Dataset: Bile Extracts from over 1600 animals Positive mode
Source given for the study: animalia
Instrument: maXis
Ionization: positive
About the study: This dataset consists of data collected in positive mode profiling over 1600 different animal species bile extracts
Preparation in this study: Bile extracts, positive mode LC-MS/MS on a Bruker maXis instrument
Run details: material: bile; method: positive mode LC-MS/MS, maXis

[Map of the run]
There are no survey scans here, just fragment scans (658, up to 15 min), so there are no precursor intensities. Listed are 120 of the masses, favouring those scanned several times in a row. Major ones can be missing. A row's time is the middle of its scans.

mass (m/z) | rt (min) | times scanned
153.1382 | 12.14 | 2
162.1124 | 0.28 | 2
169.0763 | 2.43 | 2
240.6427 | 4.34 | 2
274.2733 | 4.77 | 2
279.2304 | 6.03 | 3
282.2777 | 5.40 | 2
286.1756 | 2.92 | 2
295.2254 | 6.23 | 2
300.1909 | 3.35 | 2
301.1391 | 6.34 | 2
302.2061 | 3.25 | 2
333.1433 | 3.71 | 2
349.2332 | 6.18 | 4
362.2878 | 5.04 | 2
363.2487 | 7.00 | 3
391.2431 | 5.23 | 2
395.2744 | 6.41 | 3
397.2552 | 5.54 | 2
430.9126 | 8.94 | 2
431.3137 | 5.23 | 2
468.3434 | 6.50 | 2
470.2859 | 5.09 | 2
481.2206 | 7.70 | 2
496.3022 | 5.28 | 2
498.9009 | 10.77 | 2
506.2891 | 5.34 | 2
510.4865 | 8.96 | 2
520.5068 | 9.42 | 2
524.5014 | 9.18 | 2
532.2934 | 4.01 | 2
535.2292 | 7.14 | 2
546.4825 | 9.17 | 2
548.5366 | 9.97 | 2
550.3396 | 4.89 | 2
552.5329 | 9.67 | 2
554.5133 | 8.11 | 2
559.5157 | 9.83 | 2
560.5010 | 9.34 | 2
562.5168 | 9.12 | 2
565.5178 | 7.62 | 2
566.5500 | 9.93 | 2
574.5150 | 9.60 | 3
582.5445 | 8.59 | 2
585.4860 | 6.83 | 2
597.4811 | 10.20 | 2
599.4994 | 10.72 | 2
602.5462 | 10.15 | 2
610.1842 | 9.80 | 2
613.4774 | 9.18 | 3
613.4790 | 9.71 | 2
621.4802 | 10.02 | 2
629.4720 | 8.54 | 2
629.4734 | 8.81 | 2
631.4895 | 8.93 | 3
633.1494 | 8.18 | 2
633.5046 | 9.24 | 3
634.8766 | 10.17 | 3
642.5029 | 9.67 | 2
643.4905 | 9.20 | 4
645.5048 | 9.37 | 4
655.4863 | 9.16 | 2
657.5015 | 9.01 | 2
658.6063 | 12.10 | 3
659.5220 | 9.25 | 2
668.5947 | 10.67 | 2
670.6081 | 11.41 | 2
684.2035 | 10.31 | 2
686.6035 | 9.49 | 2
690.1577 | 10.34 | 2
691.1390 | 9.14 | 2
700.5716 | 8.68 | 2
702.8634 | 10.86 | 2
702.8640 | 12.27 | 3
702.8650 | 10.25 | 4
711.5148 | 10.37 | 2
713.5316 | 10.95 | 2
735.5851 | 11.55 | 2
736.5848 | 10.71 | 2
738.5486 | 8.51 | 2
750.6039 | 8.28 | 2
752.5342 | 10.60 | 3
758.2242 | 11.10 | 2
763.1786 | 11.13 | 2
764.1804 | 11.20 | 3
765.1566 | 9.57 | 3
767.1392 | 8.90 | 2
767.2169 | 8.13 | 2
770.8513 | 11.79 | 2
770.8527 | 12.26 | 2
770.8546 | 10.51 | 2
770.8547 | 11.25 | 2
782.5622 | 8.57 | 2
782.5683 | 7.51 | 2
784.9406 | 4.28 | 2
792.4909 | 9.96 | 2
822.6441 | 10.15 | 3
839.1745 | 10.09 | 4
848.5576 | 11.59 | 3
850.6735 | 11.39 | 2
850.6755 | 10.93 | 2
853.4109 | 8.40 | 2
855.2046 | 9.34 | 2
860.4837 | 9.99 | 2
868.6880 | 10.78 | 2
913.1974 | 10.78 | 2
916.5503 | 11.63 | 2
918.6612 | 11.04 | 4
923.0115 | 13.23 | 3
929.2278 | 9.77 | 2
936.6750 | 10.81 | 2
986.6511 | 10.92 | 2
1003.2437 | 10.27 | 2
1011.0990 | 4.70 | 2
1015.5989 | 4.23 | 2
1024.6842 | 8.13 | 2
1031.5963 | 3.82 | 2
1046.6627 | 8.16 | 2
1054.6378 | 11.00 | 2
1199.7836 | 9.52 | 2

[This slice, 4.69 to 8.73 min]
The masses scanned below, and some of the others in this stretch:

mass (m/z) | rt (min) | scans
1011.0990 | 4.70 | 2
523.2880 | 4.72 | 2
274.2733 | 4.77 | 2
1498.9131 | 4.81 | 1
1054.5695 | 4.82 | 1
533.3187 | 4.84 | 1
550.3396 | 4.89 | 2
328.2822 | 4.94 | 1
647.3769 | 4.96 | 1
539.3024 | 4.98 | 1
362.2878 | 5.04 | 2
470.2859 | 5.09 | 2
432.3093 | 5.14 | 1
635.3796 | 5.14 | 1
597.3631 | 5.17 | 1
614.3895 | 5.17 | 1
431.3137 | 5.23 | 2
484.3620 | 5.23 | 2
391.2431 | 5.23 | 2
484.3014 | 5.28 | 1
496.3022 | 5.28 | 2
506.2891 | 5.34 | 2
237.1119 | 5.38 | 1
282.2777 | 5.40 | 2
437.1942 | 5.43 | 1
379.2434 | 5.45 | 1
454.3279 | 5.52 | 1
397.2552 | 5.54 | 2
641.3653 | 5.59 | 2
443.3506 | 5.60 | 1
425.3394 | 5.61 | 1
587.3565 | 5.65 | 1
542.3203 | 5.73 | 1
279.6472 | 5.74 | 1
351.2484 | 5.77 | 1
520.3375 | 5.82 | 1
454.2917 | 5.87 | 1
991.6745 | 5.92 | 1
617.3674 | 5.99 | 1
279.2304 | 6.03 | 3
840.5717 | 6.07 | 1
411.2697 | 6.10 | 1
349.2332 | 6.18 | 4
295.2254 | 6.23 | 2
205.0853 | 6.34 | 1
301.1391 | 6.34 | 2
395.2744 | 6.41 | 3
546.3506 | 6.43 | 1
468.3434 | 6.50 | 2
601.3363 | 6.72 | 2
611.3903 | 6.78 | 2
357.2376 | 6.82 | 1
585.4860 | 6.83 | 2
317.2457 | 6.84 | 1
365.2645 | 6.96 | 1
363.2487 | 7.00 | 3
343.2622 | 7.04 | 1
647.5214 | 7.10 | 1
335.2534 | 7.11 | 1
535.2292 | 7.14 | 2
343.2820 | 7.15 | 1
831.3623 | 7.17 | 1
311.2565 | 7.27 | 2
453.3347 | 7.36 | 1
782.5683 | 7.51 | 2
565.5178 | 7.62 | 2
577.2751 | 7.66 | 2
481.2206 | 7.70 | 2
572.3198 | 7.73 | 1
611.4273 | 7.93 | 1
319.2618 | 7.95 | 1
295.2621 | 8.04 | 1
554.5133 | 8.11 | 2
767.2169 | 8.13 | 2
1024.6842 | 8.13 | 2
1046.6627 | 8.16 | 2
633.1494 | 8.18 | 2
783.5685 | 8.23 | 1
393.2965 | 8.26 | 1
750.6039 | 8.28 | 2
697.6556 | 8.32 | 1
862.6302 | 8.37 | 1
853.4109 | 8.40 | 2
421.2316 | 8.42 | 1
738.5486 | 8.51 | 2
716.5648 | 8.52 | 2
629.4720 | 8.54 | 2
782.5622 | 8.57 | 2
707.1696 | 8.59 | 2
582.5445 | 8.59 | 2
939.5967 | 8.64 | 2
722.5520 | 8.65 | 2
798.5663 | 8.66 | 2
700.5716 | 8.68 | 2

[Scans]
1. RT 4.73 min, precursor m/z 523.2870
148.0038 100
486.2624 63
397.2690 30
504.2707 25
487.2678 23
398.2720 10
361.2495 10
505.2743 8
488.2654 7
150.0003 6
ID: [M+Na]+ of C26H45NO6S; probably Taurochenodeoxycholic acid, CC(CCC(=O)NCCS(=O)(=O)O)C1CCC2C3C(O)CC4CC(O)CCC4(C)C3CCC12C or a near isomer. Likely class: Steroids and steroid derivatives. The selected precursor is its M+1 isotope peak.

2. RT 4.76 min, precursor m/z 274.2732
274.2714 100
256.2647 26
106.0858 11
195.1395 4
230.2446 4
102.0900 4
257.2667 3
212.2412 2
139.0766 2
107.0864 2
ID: Tentative composition C16H36NO2+.
Peak formulas, by exact mass:
274.2714 = precursor
256.2647 = C16H34NO+ loss of H2O
106.0858 = C4H12NO2+ loss of C12H24
102.0900 = C5H12NO+ loss of C11H24O
Candidates, with the chance of each:
0.20 Palmitic acid, CCCCCCCCCCCCCCCC(=O)O as [M+NH4]+
0.05 Lauryldiethanolamine, CCCCCCCCCCCCN(CCO)CCO as [M+H]+
0.75 not listed

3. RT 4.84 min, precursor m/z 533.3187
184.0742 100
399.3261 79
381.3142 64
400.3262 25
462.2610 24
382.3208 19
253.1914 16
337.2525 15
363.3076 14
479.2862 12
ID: Formula C27H48O8S ([M+H]+), rings plus double bonds: 4. No structure assigned.
Peak formulas, by exact mass:
479.2862 = C27H43O5S+ loss of 3 H2O
399.3261 = C24H47O2S+ loss of C3H2O6
381.3142 = C24H45OS+ loss of C3H4O7

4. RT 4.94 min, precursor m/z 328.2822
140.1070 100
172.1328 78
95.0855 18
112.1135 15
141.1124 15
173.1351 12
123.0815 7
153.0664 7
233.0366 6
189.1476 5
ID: Tentative composition C19H38NO3+.
Peak formulas, by exact mass:
189.1476 = C10H21O3+ loss of C9H17N
172.1328 = C9H18NO2+ loss of C10H20O
140.1070 = C8H14NO+ loss of C11H24O2
123.0815 = C8H11O+
112.1135 = C7H14N+
95.0855 = C7H11+

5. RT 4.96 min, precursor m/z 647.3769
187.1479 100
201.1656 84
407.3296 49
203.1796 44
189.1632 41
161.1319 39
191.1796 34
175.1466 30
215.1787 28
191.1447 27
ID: Tentative composition C36H55O10+.
Peak formulas, by exact mass:
407.3296 = C29H43O+
215.1787 = C16H23+
203.1796 = C15H23+
201.1656 = C15H21+
191.1796 = C14H23+
191.1447 = C13H19O+
189.1632 = C14H21+
187.1479 = C14H19+
175.1466 = C13H19+
161.1319 = C12H17+
Candidates for C36H54O10 [M+H]+, with the chance of each:
0.43 CC1(C)CCC2(C(=O)O)CCC3(C)C(=CCC4C5(C)CCC(OC6OC(C(=O)O)C(O)C(O)C6O)C(C)(C=O)C5CCC43C)C2C1
0.08 CC1(C)CCC2(C(=O)O)CCC3(C)C(=CCC4C5(C)CCC(OC6OC7C(O)C(=O)OC7C6O)C(C)(CO)C5CCC43C)C2C1O
0.05 CC1(C)CCC2(C(=O)O)CCC3(C)C(=CCC4C5(C)CCC(OC(=O)C6OC(O)C(O)C(O)C6O)C(C)(C=O)C5CCC43C)C2C1
0.44 not listed

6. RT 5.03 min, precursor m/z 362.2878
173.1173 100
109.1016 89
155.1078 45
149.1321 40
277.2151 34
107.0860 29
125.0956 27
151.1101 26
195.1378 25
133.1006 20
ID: C19H40NO5+; most likely C19H36O5 as [M+NH4]+. No structure assigned.
Peak formulas, by exact mass:
277.2151 = C18H29O2+
195.1378 = C12H19O2+
173.1173 = C9H17O3+ loss of C10H23NO2
155.1078 = C9H15O2+
151.1101 = C10H15O+
149.1321 = C11H17+
133.1006 = C10H13+
125.0956 = C8H13O+
109.1016 = C8H13+
107.0860 = C8H11+

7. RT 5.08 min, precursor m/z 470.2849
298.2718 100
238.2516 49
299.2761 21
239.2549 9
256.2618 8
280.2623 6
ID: Tentative composition C21H45NO8P+.
Peak formulas, by exact mass:
298.2718 = C18H36NO2+ loss of C3H9O6P
280.2623 = C18H34NO+
256.2618 = C16H34NO+
238.2516 = C16H32N+

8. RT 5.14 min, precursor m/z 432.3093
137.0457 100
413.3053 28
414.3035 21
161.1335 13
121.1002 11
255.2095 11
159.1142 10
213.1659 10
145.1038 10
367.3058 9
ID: Tentative composition C26H42NO4+.
Peak formulas, by exact mass:
414.3035 = C26H40NO3+ loss of H2O
255.2095 = C19H27+ loss of C7H15NO4
161.1335 = C12H17+
121.1002 = C9H13+

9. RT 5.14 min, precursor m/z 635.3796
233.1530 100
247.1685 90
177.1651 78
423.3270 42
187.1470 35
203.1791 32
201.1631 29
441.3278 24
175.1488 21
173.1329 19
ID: C33H56NaO10+; most likely C33H56O10 as [M+Na]+. No structure assigned. Likely class: Steroids and steroid derivatives. This scan alone may not settle the call.
Peak formulas, by exact mass:
203.1791 = C15H23+
177.1651 = C13H21+
175.1488 = C13H19+
173.1329 = C13H17+
Candidates for C33H56O10 [M+Na]+, with the chance of each:
0.14 cholestane-3,7,12,25-tetrol-3-glucuronide, CC(CCCC(C)(C)O)C1CCC2C3C(O)CC4CC(OC5OC(C(=O)O)C(O)C(O)C5O)CCC4(C)C3CC(O)C12C
0.03 CC(C)CC(CC(C)C1CCC2C3C(O)CC4CC(O)CCC4(C)C3CC(O)C12C)OC1OC(C(=O)O)C(O)C(O)C1O
0.83 not listed

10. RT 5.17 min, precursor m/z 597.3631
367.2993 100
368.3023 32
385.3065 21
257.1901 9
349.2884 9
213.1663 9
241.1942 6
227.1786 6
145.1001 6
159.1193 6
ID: Tentative composition C32H53O10+. Likely class: Steroids and steroid derivatives.
Peak formulas, by exact mass:
385.3065 = C26H41O2+
367.2993 = C26H39O+
257.1901 = C18H25O+
241.1942 = C18H25+
227.1786 = C17H23+
145.1001 = C11H13+

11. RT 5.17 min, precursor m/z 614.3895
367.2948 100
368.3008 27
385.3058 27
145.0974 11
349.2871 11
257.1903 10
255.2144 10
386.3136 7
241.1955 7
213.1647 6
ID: Tentative composition C32H56NO10+. This scan alone may not settle the call.

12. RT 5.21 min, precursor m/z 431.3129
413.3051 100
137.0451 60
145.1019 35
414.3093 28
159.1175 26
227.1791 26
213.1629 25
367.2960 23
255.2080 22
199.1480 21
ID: [M+H-2H2O]+ of C27H46O6; probably CC(CCCC(CO)C(=O)O)C1CCC2C3C(O)CC4CC(O)CCC4(C)C3CC(O)C12C or a near isomer. Likely class: Steroids and steroid derivatives.
Peak formulas, by exact mass:
413.3051 = C27H41O3+ loss of H2O
367.2960 = C26H39O+ loss of CH2O2 + H2O
255.2080 = C19H27+ loss of C8H16O4
227.1791 = C17H23+
213.1629 = C16H21+
199.1480 = C15H19+
159.1175 = C12H15+
145.1019 = C11H13+
Candidates for C27H46O6 [M+H-2H2O]+, with the chance of each:
0.31 CC(CCCC(CO)C(=O)O)C1CCC2C3C(O)CC4CC(O)CCC4(C)C3CC(O)C12C
0.07 CC(CCC(O)C(C)C(=O)O)C1CCC2C3C(O)CC4CC(O)CCC4(C)C3CC(O)C12C
0.04 CC(CC(O)CC(C)C1CCC2C3C(O)CC4CC(O)CCC4(C)C3CC(O)C12C)C(=O)O
0.58 not listed

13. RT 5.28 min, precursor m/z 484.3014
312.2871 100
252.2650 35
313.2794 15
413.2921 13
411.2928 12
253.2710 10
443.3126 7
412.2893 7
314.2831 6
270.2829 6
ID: Tentative composition C22H47NO8P+.
Peak formulas, by exact mass:
312.2871 = C19H38NO2+ loss of C3H9O6P

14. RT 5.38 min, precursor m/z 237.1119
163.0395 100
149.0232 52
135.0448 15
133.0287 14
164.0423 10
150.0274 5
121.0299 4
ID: [M+H]+ of C13H16O4; probably Butyl methyl phthalate, CCCCOC(=O)c1ccccc1C(=O)OC or a near isomer. Likely class: Benzene and substituted derivatives.
Peak formulas, by exact mass:
163.0395 = C9H7O3+ loss of C4H10O
149.0232 = C8H5O3+ loss of C5H12O
135.0448 = C8H7O2+ loss of C5H10O2
133.0287 = C8H5O2+ loss of C5H12O2
121.0299 = C7H5O2+ loss of C6H12O2

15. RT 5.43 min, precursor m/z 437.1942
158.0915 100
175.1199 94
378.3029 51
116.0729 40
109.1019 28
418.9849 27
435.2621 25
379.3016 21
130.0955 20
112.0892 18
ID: Tentative composition C24H30NaO6+. Another ion of the same compound would help confirm this.

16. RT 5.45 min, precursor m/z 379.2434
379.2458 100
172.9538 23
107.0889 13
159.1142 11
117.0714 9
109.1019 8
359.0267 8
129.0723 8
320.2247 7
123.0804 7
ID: Tentative composition C20H36NaO5+. Another ion of the same compound would help confirm this.

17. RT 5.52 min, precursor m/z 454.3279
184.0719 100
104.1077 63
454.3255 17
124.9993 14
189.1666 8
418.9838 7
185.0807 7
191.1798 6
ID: Probably LPC O-14:0, C22H48NO6P, as [M+H]+.
Peak formulas, by exact mass:
454.3255 = precursor
191.1798 = C14H23+
184.0719 = C5H15NO4P+
124.9993 = C2H6O4P+
104.1077 = C5H14NO+

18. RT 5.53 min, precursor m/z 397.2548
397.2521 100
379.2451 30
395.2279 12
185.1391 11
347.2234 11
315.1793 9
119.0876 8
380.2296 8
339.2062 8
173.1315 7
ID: Tentative composition C20H38NaO6+. This scan alone may not settle the call.

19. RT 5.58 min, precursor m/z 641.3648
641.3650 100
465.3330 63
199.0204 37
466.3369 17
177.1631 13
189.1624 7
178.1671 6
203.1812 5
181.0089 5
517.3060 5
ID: C35H54NaO9+; most likely C35H54O9 as [M+Na]+. No structure assigned.
Peak formulas, by exact mass:
641.3650 = precursor
465.3330 = C29H46NaO3+ loss of C6H8O6
203.1812 = C15H23+
199.0204 = C6H8NaO6+
181.0089 = C6H6NaO5+
177.1631 = C13H21+
Candidates for C35H54O9 [M+Na]+, with the chance of each:
0.21 CC1(C)CCC2C(=O)CC3(C)C(=CCC4C5(C)CCC(OC6OC(C(=O)O)C(O)C(O)C6O)C(C)(CO)C5CCC43C)C2C1
0.14 CC1(C)CCC2(O)C(=O)CC3(C)C(=CCC4C5(C)CCC(OC6OC(C(=O)O)C(O)C(O)C6O)C(C)(C)C5CCC43C)C2C1
0.65 not listed

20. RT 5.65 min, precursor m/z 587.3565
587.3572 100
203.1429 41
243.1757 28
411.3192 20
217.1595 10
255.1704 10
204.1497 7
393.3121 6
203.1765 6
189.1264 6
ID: Tentative composition C34H51O8+.
Peak formulas, by exact mass:
587.3572 = precursor
393.3121 = C28H41O+ loss of C6H10O7
243.1757 = C17H23O+
217.1595 = C15H21O+
203.1429 = C14H19O+
189.1264 = C13H17O+

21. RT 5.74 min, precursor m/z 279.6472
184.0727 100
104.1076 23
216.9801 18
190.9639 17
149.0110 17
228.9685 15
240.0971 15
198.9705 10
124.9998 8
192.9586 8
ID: Unknown.

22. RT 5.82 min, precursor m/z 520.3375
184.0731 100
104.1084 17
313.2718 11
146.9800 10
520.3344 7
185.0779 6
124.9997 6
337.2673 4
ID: Tentatively the lipid LPC 18:2 (C26H50NO7P, [M+H]+).
Peak formulas, by exact mass:
520.3344 = precursor
313.2718 = C19H37O3+
184.0731 = C5H15NO4P+
124.9997 = C2H6O4P+
104.1084 = C5H14NO+

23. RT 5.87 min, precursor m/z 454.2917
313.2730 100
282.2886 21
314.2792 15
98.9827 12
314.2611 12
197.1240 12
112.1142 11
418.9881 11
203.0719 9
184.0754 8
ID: Tentative composition C21H45NO7P+. Likely class: Glycerophospholipids.
Peak formulas, by exact mass:
313.2730 = C19H37O3+ loss of C2H8NO4P
184.0754 = C12H10NO+
98.9827 = H4O4P+

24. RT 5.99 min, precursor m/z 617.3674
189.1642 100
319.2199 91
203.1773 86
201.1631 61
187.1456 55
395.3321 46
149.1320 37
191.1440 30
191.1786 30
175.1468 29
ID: Tentative composition C35H53O9+.
Peak formulas, by exact mass:
395.3321 = C28H43O+
203.1773 = C15H23+
201.1631 = C15H21+
191.1786 = C14H23+
191.1440 = C13H19O+
189.1642 = C14H21+
175.1468 = C13H19+
149.1320 = C11H17+

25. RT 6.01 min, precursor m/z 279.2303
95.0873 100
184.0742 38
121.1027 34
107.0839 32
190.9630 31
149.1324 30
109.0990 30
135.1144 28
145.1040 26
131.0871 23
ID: By mass alone: 121.1027 C9H13+.

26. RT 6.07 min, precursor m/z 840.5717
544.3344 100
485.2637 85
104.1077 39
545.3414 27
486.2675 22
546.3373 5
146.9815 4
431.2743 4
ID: Tentative composition C42H82NO15+. This scan alone may not settle the call.
Peak formulas, by exact mass:
544.3344 = C24H50NO12+
485.2637 = C21H41O12+

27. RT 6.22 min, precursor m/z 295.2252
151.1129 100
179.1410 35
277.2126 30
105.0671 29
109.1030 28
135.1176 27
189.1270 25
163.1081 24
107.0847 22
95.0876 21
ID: C18H31O3+; most likely C18H30O3 as [M+H]+. No structure assigned.
Peak formulas, by exact mass:
179.1410 = C12H19O+ loss of C6H12O2
151.1129 = C10H15O+ loss of C8H16O2
135.1176 = C10H15+ loss of C8H16O3
107.0847 = C8H11+ loss of C10H20O3

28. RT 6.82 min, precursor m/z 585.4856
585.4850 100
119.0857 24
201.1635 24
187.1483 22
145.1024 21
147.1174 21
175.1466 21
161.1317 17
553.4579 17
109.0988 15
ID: Ion formula C38H65O4+; adduct and structure open.
Peak formulas, by exact mass:
585.4850 = precursor
553.4579 = C37H61O3+ loss of CH4O
201.1635 = C15H21+
187.1483 = C14H19+
175.1466 = C13H19+
161.1317 = C12H17+
147.1174 = C11H15+
145.1024 = C11H13+
119.0857 = C9H11+

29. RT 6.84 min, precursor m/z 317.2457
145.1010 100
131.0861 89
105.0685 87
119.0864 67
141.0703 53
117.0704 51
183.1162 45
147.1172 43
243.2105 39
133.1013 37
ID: Ion formula C21H33O2+; adduct and structure open.
Peak formulas, by exact mass:
243.2105 = C18H27+ loss of C3H6O2
147.1172 = C11H15+ loss of C10H18O2
145.1010 = C11H13+ loss of C10H20O2
141.0703 = C11H9+
133.1013 = C10H13+ loss of C11H20O2
131.0861 = C10H11+ loss of C11H22O2
119.0864 = C9H11+ loss of C12H22O2
117.0704 = C9H9+
105.0685 = C8H9+

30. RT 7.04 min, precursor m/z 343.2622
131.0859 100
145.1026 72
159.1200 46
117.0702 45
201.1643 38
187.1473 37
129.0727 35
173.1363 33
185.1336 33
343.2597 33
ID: Ion formula C23H35O2+; adduct and structure open.
Peak formulas, by exact mass:
343.2597 = precursor
201.1643 = C15H21+ loss of C8H14O2
187.1473 = C14H19+ loss of C9H16O2
185.1336 = C14H17+ loss of C9H18O2
145.1026 = C11H13+ loss of C12H22O2
131.0859 = C10H11+
117.0702 = C9H9+

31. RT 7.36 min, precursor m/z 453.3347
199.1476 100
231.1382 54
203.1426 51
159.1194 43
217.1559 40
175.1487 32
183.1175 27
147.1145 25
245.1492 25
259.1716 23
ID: Ion formula C30H45O3+; adduct and structure open.
Peak formulas, by exact mass:
259.1716 = C17H23O2+ loss of C13H22O
231.1382 = C15H19O2+
217.1559 = C15H21O+
203.1426 = C14H19O+
199.1476 = C15H19+
183.1175 = C14H15+
175.1487 = C13H19+

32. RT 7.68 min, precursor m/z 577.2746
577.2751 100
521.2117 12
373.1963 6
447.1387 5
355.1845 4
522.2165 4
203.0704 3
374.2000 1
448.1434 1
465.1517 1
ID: C32H42NaO8+; most likely C32H42O8 as [M+Na]+. No structure assigned.
Peak formulas, by exact mass:
577.2751 = precursor
521.2117 = C28H34NaO8+ loss of C4H8
465.1517 = C24H26NaO8+ loss of C8H16
447.1387 = C24H24NaO7+ loss of C8H18O
355.1845 = C20H28NaO4+
203.0704 = C12H11O3+

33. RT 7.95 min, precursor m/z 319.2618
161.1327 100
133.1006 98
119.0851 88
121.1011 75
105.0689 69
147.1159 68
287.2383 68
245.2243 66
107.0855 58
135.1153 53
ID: Level 3: C21H34O2 | [M+H]+ | FA 20:4 methyl ester or isomer.
Peak formulas, by exact mass:
287.2383 = C20H31O+ loss of CH4O
245.2243 = C18H29+ loss of C3H6O2
161.1327 = C12H17+ loss of C9H18O2
147.1159 = C11H15+ loss of C10H20O2
135.1153 = C10H15+ loss of C11H20O2
133.1006 = C10H13+ loss of C11H22O2
121.1011 = C9H13+ loss of C12H22O2
119.0851 = C9H11+
107.0855 = C8H11+
105.0689 = C8H9+

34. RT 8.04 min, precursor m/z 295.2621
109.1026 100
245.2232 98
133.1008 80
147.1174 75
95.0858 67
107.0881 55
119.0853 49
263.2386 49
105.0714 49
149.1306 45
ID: Ion formula C19H35O2+; adduct and structure open.
Peak formulas, by exact mass:
263.2386 = C18H31O+ loss of CH4O
245.2232 = C18H29+
149.1306 = C11H17+ loss of C8H18O2
147.1174 = C11H15+
133.1008 = C10H13+
119.0853 = C9H11+
109.1026 = C8H13+ loss of C11H22O2
105.0714 = C8H9+
95.0858 = C7H11+

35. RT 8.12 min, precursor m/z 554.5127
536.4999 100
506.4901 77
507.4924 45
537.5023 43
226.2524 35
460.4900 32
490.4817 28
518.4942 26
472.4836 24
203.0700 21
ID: C34H68NO4+; most likely C34H67NO4 as [M+H]+. No structure assigned.
Peak formulas, by exact mass:
536.4999 = C34H66NO3+ loss of H2O
518.4942 = C34H64NO2+ loss of 2 H2O
506.4901 = C33H64NO2+ loss of CH4O2
472.4836 = C33H62N+
460.4900 = C32H62N+ loss of C2H6O4
226.2524 = C15H32N+

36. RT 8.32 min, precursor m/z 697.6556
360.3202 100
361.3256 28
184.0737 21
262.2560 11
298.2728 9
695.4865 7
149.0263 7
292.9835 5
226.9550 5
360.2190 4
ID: Ion formula C44H86N2NaO2+; adduct and structure open. Another ion of the same compound would help confirm this.
Peak formulas, by exact mass:
360.3202 = C22H43NNaO+
298.2728 = C18H36NO2+

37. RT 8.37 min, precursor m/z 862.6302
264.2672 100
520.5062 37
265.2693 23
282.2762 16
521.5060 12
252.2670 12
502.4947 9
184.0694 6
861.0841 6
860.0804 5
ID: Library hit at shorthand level: Hex2Cer 18:1;O2/16:0 | C46H87NO13 | [M+H]+. Double-bond positions are not determined.
Peak formulas, by exact mass:
520.5062 = C34H66NO2+
282.2762 = C18H36NO+
264.2672 = C18H34N+
252.2670 = C17H34N+

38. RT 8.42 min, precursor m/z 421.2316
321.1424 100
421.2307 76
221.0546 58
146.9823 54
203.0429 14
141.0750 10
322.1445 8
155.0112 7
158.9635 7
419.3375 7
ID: C18H39NaO7P+; most likely C18H39O7P as [M+Na]+. No structure assigned. Likely class: Organic phosphoric acids and derivatives.
Peak formulas, by exact mass:
421.2307 = precursor
321.1424 = C12H27NaO6P+ loss of C6H12O
203.0429 = C6H13NaO4P+
Candidates for C18H39O7P [M+Na]+, with the chance of each:
0.17 Tri(butoxyethyl)phosphate, CCCCOCCOP(=O)(OCCOCCCC)OCCOCCCC
0.83 not listed

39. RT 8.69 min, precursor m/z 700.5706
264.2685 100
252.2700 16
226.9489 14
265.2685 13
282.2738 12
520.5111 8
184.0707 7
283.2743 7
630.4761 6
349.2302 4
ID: Lipid: HexCer 18:1;O2/16:0 (C40H77NO8, [M+H]+).
Peak formulas, by exact mass:
520.5111 = C34H66NO2+ loss of C6H12O6
264.2685 = C18H34N+
252.2700 = C17H34N+

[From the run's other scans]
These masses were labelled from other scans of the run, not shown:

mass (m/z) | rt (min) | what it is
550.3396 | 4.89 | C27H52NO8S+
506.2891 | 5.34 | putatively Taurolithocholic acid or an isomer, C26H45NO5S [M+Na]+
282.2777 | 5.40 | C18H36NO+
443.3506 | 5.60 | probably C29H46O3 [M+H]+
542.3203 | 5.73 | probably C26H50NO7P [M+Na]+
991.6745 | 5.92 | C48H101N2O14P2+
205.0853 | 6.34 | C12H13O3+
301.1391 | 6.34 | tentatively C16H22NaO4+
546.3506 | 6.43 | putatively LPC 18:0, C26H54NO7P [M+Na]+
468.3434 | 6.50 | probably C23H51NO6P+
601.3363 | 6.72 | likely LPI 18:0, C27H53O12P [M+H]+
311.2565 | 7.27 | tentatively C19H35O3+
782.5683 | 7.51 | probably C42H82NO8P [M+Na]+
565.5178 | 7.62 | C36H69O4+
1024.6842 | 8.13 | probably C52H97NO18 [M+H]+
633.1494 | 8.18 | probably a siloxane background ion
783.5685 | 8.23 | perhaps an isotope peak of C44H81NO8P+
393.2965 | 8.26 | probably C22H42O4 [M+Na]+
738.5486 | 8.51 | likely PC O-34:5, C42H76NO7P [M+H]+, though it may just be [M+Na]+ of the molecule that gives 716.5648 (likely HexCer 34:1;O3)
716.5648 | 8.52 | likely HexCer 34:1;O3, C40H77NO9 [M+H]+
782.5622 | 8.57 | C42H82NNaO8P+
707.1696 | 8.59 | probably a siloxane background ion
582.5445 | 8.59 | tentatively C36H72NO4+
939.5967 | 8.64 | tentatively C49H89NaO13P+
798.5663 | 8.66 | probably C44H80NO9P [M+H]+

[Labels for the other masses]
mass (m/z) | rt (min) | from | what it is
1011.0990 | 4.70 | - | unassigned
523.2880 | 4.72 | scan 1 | perhaps an isotope peak of C26H45NNaO6S+
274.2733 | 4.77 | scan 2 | tentatively C16H36NO2+
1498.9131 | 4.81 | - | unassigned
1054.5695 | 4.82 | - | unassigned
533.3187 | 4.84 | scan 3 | probably C27H48O8S [M+H]+
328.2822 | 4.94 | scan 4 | tentatively C19H38NO3+
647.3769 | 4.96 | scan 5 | tentatively C36H55O10+
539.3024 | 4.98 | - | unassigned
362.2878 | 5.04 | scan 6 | probably C19H36O5 [M+NH4]+
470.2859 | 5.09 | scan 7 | tentatively C21H45NO8P+
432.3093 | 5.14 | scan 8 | tentatively C26H42NO4+
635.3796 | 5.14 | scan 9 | probably C33H56O10 [M+Na]+
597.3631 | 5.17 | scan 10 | tentatively C32H53O10+
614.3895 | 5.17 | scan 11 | tentatively C32H56NO10+
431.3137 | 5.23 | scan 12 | likely CC(CCCC(CO)C(=O)O)C1CCC2C3C(O)CC4CC(O)CCC4(C)C3CC(O)C12C or an isomer, C27H46O6 [M+H-2H2O]+
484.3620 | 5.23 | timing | probably [M+NH4]+ of the molecule that gives 431.3137 (C27H46O6)
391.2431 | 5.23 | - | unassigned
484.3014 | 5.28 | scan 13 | tentatively C22H47NO8P+
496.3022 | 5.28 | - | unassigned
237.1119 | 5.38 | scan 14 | likely Butyl methyl phthalate or an isomer, C13H16O4 [M+H]+, usually a lab contaminant
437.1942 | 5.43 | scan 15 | tentatively C24H30NaO6+
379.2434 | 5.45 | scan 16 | tentatively C20H36NaO5+
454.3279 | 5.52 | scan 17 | likely LPC O-14:0, C22H48NO6P [M+H]+
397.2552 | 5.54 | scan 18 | tentatively C20H38NaO6+
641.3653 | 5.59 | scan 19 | probably C35H54O9 [M+Na]+
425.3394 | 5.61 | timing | probably [M+H-H2O]+ of the molecule that gives 443.3506 (C29H46O3)
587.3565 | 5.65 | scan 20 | tentatively C34H51O8+
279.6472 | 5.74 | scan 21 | unassigned
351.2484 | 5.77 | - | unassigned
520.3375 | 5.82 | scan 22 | tentatively LPC 18:2, C26H50NO7P [M+H]+
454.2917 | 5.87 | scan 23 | tentatively C21H45NO7P+
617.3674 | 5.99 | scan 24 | tentatively C35H53O9+
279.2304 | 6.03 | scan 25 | unassigned
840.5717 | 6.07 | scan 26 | tentatively C42H82NO15+
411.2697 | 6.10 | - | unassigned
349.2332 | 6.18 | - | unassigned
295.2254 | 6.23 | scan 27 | probably C18H30O3 [M+H]+
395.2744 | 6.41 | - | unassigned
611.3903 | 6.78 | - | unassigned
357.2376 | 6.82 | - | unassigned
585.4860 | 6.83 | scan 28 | C38H65O4+
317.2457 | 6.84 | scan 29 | C21H33O2+
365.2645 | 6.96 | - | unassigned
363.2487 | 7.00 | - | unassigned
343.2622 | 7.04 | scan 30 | C23H35O2+
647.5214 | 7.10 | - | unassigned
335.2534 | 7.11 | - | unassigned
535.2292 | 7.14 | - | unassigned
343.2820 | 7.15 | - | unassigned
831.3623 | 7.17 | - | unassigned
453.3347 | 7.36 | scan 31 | C30H45O3+
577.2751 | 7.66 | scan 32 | probably C32H42O8 [M+Na]+
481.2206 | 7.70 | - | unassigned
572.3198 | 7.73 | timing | probably [M+NH4]+ of the molecule that gives 577.2751 (C32H42O8)
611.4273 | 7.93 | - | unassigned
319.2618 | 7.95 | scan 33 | tentatively FA 20:4 methyl ester or an isomer, C21H34O2 [M+H]+
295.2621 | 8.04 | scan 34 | C19H35O2+
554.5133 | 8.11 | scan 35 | probably C34H67NO4 [M+H]+
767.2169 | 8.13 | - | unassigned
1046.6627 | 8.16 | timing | probably [M+Na]+ of the molecule that gives 1024.6842 (C52H97NO18)
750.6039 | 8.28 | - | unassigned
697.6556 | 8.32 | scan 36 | probably C44H86N2NaO2+
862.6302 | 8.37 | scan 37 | putatively Hex2Cer 18:1;O2/16:0, C46H87NO13 [M+H]+
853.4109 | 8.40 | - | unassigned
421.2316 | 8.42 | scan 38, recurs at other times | probably C18H39O7P [M+Na]+ (perhaps background, or a peak's tail)
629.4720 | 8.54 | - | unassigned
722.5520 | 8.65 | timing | probably [M+Na]+ of the molecule that gives 700.5716 (HexCer 18:1;O2/16:0)
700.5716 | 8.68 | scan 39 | HexCer 18:1;O2/16:0, C40H77NO8 [M+H]+

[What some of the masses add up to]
- At 5.23 min, 2 masses probably come from one molecule, likely CC(CCCC(CO)C(=O)O)C1CCC2C3C(O)CC4CC(O)CCC4(C)C3CC(O)C12C or an isomer (C27H46O6): 431.3137 [M+H-2H2O]+ and 484.3620 [M+NH4]+.
- At 5.60 min, 2 masses probably come from one molecule, C29H46O3: 443.3506 [M+H]+ and 425.3394 [M+H-H2O]+.
- At 7.66 min, 2 masses probably come from one molecule, C32H42O8: 577.2751 [M+Na]+ and 572.3198 [M+NH4]+.
- At 8.13 min, 2 masses probably come from one molecule, C52H97NO18: 1024.6842 [M+H]+ and 1046.6627 [M+Na]+.
- At 8.68 min, 2 masses probably come from one molecule, HexCer 18:1;O2/16:0 (C40H77NO8): 700.5716 [M+H]+ and 722.5520 [M+Na]+.